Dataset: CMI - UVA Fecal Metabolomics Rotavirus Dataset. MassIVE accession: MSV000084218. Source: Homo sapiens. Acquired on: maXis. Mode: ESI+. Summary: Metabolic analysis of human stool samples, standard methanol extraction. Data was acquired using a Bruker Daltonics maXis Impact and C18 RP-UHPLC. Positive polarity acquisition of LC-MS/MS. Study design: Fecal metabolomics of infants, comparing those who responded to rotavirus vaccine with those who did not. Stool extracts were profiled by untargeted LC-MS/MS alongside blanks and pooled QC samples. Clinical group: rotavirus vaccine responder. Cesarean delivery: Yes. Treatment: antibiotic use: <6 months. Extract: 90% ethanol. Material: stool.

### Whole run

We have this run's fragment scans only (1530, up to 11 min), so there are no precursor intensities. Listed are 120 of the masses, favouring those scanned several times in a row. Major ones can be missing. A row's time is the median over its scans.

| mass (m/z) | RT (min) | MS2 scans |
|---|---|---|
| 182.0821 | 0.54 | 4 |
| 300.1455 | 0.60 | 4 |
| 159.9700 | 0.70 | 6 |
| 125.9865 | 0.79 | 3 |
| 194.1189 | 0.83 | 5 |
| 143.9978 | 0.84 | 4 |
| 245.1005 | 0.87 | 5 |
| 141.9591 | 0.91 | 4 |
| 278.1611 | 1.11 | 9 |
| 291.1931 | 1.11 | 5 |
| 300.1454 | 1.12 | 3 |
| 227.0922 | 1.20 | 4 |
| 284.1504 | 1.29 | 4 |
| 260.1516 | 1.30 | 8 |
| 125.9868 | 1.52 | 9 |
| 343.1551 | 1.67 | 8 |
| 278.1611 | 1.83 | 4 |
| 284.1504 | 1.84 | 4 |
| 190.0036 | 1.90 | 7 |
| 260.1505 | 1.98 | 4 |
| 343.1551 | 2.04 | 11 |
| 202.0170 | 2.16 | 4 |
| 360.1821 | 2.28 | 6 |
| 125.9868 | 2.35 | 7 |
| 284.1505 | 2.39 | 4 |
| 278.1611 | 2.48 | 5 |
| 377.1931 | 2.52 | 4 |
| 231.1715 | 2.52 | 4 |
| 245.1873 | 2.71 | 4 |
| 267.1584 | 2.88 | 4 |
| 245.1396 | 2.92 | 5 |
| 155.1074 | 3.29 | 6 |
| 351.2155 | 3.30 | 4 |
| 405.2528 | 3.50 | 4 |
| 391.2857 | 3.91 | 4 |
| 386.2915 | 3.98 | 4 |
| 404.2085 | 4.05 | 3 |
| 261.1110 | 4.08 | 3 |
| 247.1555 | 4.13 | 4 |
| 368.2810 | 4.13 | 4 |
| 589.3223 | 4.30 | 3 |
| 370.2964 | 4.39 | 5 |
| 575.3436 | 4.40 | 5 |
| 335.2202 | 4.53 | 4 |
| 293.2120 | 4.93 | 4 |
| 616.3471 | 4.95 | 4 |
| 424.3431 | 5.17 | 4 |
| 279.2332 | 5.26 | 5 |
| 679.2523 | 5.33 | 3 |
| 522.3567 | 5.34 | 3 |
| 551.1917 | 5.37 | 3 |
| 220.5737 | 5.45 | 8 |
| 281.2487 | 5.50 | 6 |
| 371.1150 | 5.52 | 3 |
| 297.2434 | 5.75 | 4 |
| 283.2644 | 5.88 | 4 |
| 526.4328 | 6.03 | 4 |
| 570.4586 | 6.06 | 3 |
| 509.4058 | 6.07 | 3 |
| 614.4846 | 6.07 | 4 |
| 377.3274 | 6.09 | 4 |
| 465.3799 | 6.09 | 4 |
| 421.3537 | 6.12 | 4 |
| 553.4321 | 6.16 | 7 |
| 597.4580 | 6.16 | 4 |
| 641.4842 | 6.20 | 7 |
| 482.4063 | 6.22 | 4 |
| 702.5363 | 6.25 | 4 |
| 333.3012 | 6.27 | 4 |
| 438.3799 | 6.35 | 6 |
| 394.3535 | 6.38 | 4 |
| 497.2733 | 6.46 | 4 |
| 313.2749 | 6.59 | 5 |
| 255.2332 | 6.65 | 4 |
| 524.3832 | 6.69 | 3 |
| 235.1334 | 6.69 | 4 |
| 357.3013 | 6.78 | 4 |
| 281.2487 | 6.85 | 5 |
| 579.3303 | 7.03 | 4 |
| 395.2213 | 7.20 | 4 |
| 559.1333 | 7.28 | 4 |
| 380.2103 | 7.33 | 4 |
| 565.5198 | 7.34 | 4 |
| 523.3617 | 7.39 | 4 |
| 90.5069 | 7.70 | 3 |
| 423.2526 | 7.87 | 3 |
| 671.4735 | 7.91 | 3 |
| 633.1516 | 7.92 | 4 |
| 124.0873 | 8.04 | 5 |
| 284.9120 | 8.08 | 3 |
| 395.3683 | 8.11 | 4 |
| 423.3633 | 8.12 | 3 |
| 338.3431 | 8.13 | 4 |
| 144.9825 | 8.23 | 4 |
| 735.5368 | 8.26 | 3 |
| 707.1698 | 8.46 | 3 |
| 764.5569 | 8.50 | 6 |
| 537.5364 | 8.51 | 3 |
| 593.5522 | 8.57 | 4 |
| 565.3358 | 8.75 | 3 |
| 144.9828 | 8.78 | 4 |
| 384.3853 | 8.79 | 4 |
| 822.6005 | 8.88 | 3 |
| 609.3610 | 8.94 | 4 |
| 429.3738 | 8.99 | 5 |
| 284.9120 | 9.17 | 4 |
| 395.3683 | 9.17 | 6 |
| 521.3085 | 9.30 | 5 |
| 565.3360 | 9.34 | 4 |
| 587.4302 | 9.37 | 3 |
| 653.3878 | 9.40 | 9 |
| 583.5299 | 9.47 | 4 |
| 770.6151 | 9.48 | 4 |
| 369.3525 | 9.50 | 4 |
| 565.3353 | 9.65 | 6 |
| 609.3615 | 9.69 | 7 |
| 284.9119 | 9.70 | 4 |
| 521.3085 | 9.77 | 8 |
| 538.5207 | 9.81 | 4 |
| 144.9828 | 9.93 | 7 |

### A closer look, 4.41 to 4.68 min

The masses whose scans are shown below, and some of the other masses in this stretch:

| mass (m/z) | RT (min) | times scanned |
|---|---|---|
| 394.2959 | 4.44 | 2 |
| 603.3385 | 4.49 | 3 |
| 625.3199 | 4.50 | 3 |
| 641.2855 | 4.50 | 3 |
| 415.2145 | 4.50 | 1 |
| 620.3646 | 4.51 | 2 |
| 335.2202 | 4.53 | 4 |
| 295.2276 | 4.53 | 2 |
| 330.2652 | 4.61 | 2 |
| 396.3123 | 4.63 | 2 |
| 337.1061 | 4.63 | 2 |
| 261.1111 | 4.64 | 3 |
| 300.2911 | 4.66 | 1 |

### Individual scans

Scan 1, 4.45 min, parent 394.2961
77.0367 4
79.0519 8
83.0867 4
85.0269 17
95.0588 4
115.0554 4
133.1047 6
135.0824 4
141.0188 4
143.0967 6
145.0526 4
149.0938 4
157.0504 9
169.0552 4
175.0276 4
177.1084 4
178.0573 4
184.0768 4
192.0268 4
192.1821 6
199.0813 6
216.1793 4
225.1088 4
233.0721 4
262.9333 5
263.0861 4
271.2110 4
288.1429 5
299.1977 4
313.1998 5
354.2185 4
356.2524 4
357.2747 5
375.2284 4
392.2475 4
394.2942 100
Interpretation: Ion formula C23H40NO4+; adduct and structure open. This scan alone may not settle the call.

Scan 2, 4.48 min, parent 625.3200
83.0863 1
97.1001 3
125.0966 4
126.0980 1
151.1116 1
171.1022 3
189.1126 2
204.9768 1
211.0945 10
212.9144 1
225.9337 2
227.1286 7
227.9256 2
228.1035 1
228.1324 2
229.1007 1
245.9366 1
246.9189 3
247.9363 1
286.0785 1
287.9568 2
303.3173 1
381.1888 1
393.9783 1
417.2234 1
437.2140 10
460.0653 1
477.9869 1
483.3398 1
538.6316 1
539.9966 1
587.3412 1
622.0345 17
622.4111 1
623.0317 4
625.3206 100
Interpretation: Best ion formula, uncertain: C30H50NaO12+. This scan alone may not settle the call.
Annotated peaks: 625.3206 = C30H50NaO12+ (precursor) | 437.2140 = C21H34NaO8+ loss of C9H16O4 | 381.1888 = C18H30NaO7+ | 229.1007 = C18H13+ | 227.1286 = C12H19O4+ | 211.0945 = C9H16NaO4+ | 189.1126 = C9H17O4+ | 171.1022 = C9H15O3+ | 151.1116 = C10H15O+ | 125.0966 = C8H13O+ | 83.0863 = C6H11+

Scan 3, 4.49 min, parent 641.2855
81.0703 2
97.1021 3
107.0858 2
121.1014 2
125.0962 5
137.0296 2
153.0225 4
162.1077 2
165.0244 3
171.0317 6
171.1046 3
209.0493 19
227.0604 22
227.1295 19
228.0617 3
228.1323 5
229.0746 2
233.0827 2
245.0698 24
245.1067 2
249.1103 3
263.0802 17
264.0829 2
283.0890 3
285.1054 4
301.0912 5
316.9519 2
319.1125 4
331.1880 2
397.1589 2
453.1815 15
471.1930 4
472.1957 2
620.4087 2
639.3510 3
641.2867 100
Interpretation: Low-mass fragments fit 121.1014 C9H13+, 107.0858 C8H11+, 97.1021 C7H13+, 81.0703 C6H9+.

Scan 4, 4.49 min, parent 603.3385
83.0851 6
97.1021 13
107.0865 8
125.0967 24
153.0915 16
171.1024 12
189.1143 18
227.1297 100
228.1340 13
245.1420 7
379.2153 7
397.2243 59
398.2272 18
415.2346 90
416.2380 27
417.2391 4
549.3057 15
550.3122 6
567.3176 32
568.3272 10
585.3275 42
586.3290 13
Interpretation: Ion formula C30H51O12+; adduct and structure open.
Annotated peaks: 585.3275 = C30H49O11+ loss of H2O | 567.3176 = C30H47O10+ loss of 2 H2O | 549.3057 = C30H45O9+ loss of 3 H2O | 415.2346 = C21H35O8+ loss of C9H16O4 | 397.2243 = C21H33O7+ | 171.1024 = C9H15O3+ | 153.0915 = C9H13O2+ | 125.0967 = C8H13O+ | 107.0865 = C8H11+ | 97.1021 = C7H13+ | 83.0851 = C6H11+

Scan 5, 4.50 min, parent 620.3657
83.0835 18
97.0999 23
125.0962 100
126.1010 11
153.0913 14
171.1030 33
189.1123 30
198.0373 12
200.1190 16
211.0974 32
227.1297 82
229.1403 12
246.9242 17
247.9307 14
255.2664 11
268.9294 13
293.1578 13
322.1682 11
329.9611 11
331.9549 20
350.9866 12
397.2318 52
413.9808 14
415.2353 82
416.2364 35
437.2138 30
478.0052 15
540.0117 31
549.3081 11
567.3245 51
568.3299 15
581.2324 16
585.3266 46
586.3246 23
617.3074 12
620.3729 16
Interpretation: Best ion formula, uncertain: C30H54NO12+.
Annotated peaks: 620.3729 = C30H54NO12+ (precursor) | 586.3246 = C29H48NO11+ | 585.3266 = C30H49O11+ loss of H2O + NH3 | 549.3081 = C30H45O9+ | 415.2353 = C21H35O8+ | 211.0974 = C11H15O4+ | 200.1190 = C14H16O+• | 189.1123 = C9H17O4+ | 171.1030 = C9H15O3+ | 153.0913 = C9H13O2+ | 125.0962 = C8H13O+

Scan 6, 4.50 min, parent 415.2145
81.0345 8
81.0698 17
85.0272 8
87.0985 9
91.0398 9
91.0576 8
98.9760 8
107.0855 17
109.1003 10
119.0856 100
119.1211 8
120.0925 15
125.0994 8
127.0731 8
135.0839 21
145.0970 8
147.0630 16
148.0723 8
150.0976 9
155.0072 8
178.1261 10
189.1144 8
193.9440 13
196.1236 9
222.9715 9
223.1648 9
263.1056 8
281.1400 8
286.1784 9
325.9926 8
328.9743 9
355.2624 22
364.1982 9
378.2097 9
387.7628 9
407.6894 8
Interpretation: C24H31O6+; most likely C24H30O6 as [M+H]+. No structure assigned. This scan alone may not settle the call.
Annotated peaks: 281.1400 = C15H21O5+ loss of C9H10O | 119.0856 = C9H11+ | 107.0855 = C8H11+ | 91.0398 = C3H7O3+ | 81.0698 = C6H9+ | 81.0345 = C5H5O+

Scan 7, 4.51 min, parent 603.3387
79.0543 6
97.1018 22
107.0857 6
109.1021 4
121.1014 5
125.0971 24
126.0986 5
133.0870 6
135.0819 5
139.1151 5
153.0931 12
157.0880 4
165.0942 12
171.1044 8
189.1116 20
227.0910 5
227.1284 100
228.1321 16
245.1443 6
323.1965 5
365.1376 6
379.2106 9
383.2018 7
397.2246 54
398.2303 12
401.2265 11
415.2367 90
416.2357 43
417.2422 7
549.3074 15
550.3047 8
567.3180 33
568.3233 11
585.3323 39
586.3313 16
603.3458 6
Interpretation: Best ion formula, uncertain: C30H51O12+.
Annotated peaks: 603.3458 = C30H51O12+ (precursor) | 567.3180 = C30H47O10+ loss of 2 H2O | 549.3074 = C30H45O9+ loss of 3 H2O | 397.2246 = C21H33O7+ | 379.2106 = C21H31O6+ | 227.1284 = C12H19O4+ | 227.0910 = C11H15O5+ | 189.1116 = C9H17O4+ | 133.0870 = C6H13O3+ | 125.0971 = C8H13O+ | 121.1014 = C9H13+ | 109.1021 = C8H13+ | 107.0857 = C8H11+ | 97.1018 = C7H13+ | 79.0543 = C6H7+

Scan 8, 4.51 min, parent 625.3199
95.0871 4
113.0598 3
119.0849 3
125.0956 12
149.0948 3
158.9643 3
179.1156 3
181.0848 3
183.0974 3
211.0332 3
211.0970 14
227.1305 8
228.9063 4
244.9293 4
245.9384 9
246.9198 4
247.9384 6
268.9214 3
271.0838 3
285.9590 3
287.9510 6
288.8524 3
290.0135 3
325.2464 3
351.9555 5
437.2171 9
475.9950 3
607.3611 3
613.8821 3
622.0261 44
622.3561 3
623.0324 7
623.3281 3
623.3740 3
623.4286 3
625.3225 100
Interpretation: Best ion formula, uncertain: C30H50NaO12+. This scan alone may not settle the call.

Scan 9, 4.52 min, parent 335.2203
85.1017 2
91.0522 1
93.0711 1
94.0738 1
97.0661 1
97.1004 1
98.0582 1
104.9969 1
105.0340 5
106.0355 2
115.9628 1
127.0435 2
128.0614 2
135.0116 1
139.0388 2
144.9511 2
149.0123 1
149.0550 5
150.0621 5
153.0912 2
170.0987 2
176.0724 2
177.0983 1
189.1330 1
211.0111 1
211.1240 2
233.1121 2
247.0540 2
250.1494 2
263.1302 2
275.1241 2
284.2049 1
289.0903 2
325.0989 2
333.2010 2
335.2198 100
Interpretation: Best ion formula, uncertain: C18H32NaO4+. This scan alone may not settle the call.

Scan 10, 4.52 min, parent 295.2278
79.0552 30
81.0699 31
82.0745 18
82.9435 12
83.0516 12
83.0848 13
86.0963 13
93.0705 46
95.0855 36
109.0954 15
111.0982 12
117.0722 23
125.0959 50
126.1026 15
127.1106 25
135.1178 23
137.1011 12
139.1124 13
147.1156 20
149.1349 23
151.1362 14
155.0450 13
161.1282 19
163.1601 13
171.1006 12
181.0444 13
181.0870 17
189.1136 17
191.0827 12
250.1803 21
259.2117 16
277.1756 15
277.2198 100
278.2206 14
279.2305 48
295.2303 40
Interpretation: Low-mass fragments fit 139.1124 C9H15O+, 135.1178 C10H15+, 95.0855 C7H11+, 93.0705 C7H9+, 86.0963 C5H12N+, 81.0699 C6H9+, 79.0552 C6H7+.

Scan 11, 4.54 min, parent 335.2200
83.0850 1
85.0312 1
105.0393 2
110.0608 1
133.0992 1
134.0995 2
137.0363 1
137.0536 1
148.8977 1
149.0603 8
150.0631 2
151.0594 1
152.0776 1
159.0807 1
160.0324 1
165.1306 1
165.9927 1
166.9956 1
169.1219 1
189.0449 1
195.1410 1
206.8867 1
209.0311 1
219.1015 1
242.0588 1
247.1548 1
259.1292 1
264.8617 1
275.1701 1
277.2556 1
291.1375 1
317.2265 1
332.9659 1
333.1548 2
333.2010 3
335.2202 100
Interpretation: Best ion formula, uncertain: C18H32NaO4+.

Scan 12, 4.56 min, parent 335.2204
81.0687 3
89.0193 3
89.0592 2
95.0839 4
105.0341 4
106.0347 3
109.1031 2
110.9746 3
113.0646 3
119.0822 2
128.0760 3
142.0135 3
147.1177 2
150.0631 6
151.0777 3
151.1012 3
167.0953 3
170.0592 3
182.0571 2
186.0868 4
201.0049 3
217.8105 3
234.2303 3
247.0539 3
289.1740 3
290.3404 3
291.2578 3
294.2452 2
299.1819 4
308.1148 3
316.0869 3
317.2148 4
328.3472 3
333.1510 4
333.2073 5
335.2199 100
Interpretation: Best ion formula, uncertain: C18H32NaO4+.

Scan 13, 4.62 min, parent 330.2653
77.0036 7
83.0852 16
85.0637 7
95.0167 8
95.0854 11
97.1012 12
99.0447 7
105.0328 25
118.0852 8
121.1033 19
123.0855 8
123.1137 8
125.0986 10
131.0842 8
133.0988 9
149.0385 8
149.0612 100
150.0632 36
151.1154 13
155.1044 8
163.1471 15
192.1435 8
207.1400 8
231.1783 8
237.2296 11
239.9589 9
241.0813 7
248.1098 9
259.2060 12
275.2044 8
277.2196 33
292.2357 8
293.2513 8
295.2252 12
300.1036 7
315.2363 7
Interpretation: Best ion formula, uncertain: C18H36NO4+.

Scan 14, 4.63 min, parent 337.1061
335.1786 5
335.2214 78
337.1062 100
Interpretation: Ion formula C18H18NaO5+; adduct and structure open. Another ion of the same compound would help confirm this.

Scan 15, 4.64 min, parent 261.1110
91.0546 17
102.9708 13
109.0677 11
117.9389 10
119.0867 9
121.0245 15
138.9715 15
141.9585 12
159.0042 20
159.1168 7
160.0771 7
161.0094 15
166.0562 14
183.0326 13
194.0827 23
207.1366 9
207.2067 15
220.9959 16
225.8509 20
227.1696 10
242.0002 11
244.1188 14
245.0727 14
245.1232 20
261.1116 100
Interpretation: Best ion formula, uncertain: C13H18NaO4+. This scan alone may not settle the call. Some main peaks are unassigned, so the spectrum may be mixed.

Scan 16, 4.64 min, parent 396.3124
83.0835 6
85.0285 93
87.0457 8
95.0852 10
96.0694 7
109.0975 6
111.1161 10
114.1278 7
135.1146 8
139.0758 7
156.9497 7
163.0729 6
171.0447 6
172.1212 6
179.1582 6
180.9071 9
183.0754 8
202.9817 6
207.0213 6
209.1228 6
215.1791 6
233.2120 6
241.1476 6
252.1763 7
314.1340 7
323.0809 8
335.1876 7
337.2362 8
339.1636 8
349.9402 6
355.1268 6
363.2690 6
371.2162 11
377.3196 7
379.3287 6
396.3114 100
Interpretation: Ion formula C23H42NO4+; adduct and structure open. Class: Fatty Acyls.
Annotated peaks: 396.3114 = C23H42NO4+ (precursor) | 233.2120 = C13H29O3+ loss of C10H13NO | 215.1791 = C16H23+ | 139.0758 = C8H11O2+ | 114.1278 = C7H16N+ | 111.1161 = C8H15+ | 95.0852 = C7H11+ | 85.0285 = C4H5O2+

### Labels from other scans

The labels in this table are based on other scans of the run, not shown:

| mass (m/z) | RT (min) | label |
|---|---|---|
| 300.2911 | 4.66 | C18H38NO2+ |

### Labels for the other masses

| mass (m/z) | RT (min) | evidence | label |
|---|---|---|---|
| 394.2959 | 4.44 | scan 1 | probably C23H40NO4+ |
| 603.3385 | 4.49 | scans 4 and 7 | C30H51O12+ |
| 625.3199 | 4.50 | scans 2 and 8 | tentatively C30H50NaO12+ |
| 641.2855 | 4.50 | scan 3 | not assigned |
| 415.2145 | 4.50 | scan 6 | probably C24H30O6 [M+H]+ |
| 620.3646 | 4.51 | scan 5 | tentatively C30H54NO12+ |
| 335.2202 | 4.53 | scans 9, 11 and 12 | tentatively C18H32NaO4+ |
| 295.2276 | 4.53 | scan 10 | not assigned |
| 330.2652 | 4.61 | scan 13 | tentatively C18H36NO4+ |
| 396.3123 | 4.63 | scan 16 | C23H42NO4+ |
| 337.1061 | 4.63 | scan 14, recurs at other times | probably C18H18NaO5+ (perhaps background, or a peak's tail) |
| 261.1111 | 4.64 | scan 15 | tentatively C13H18NaO4+ (the spectrum may be mixed) |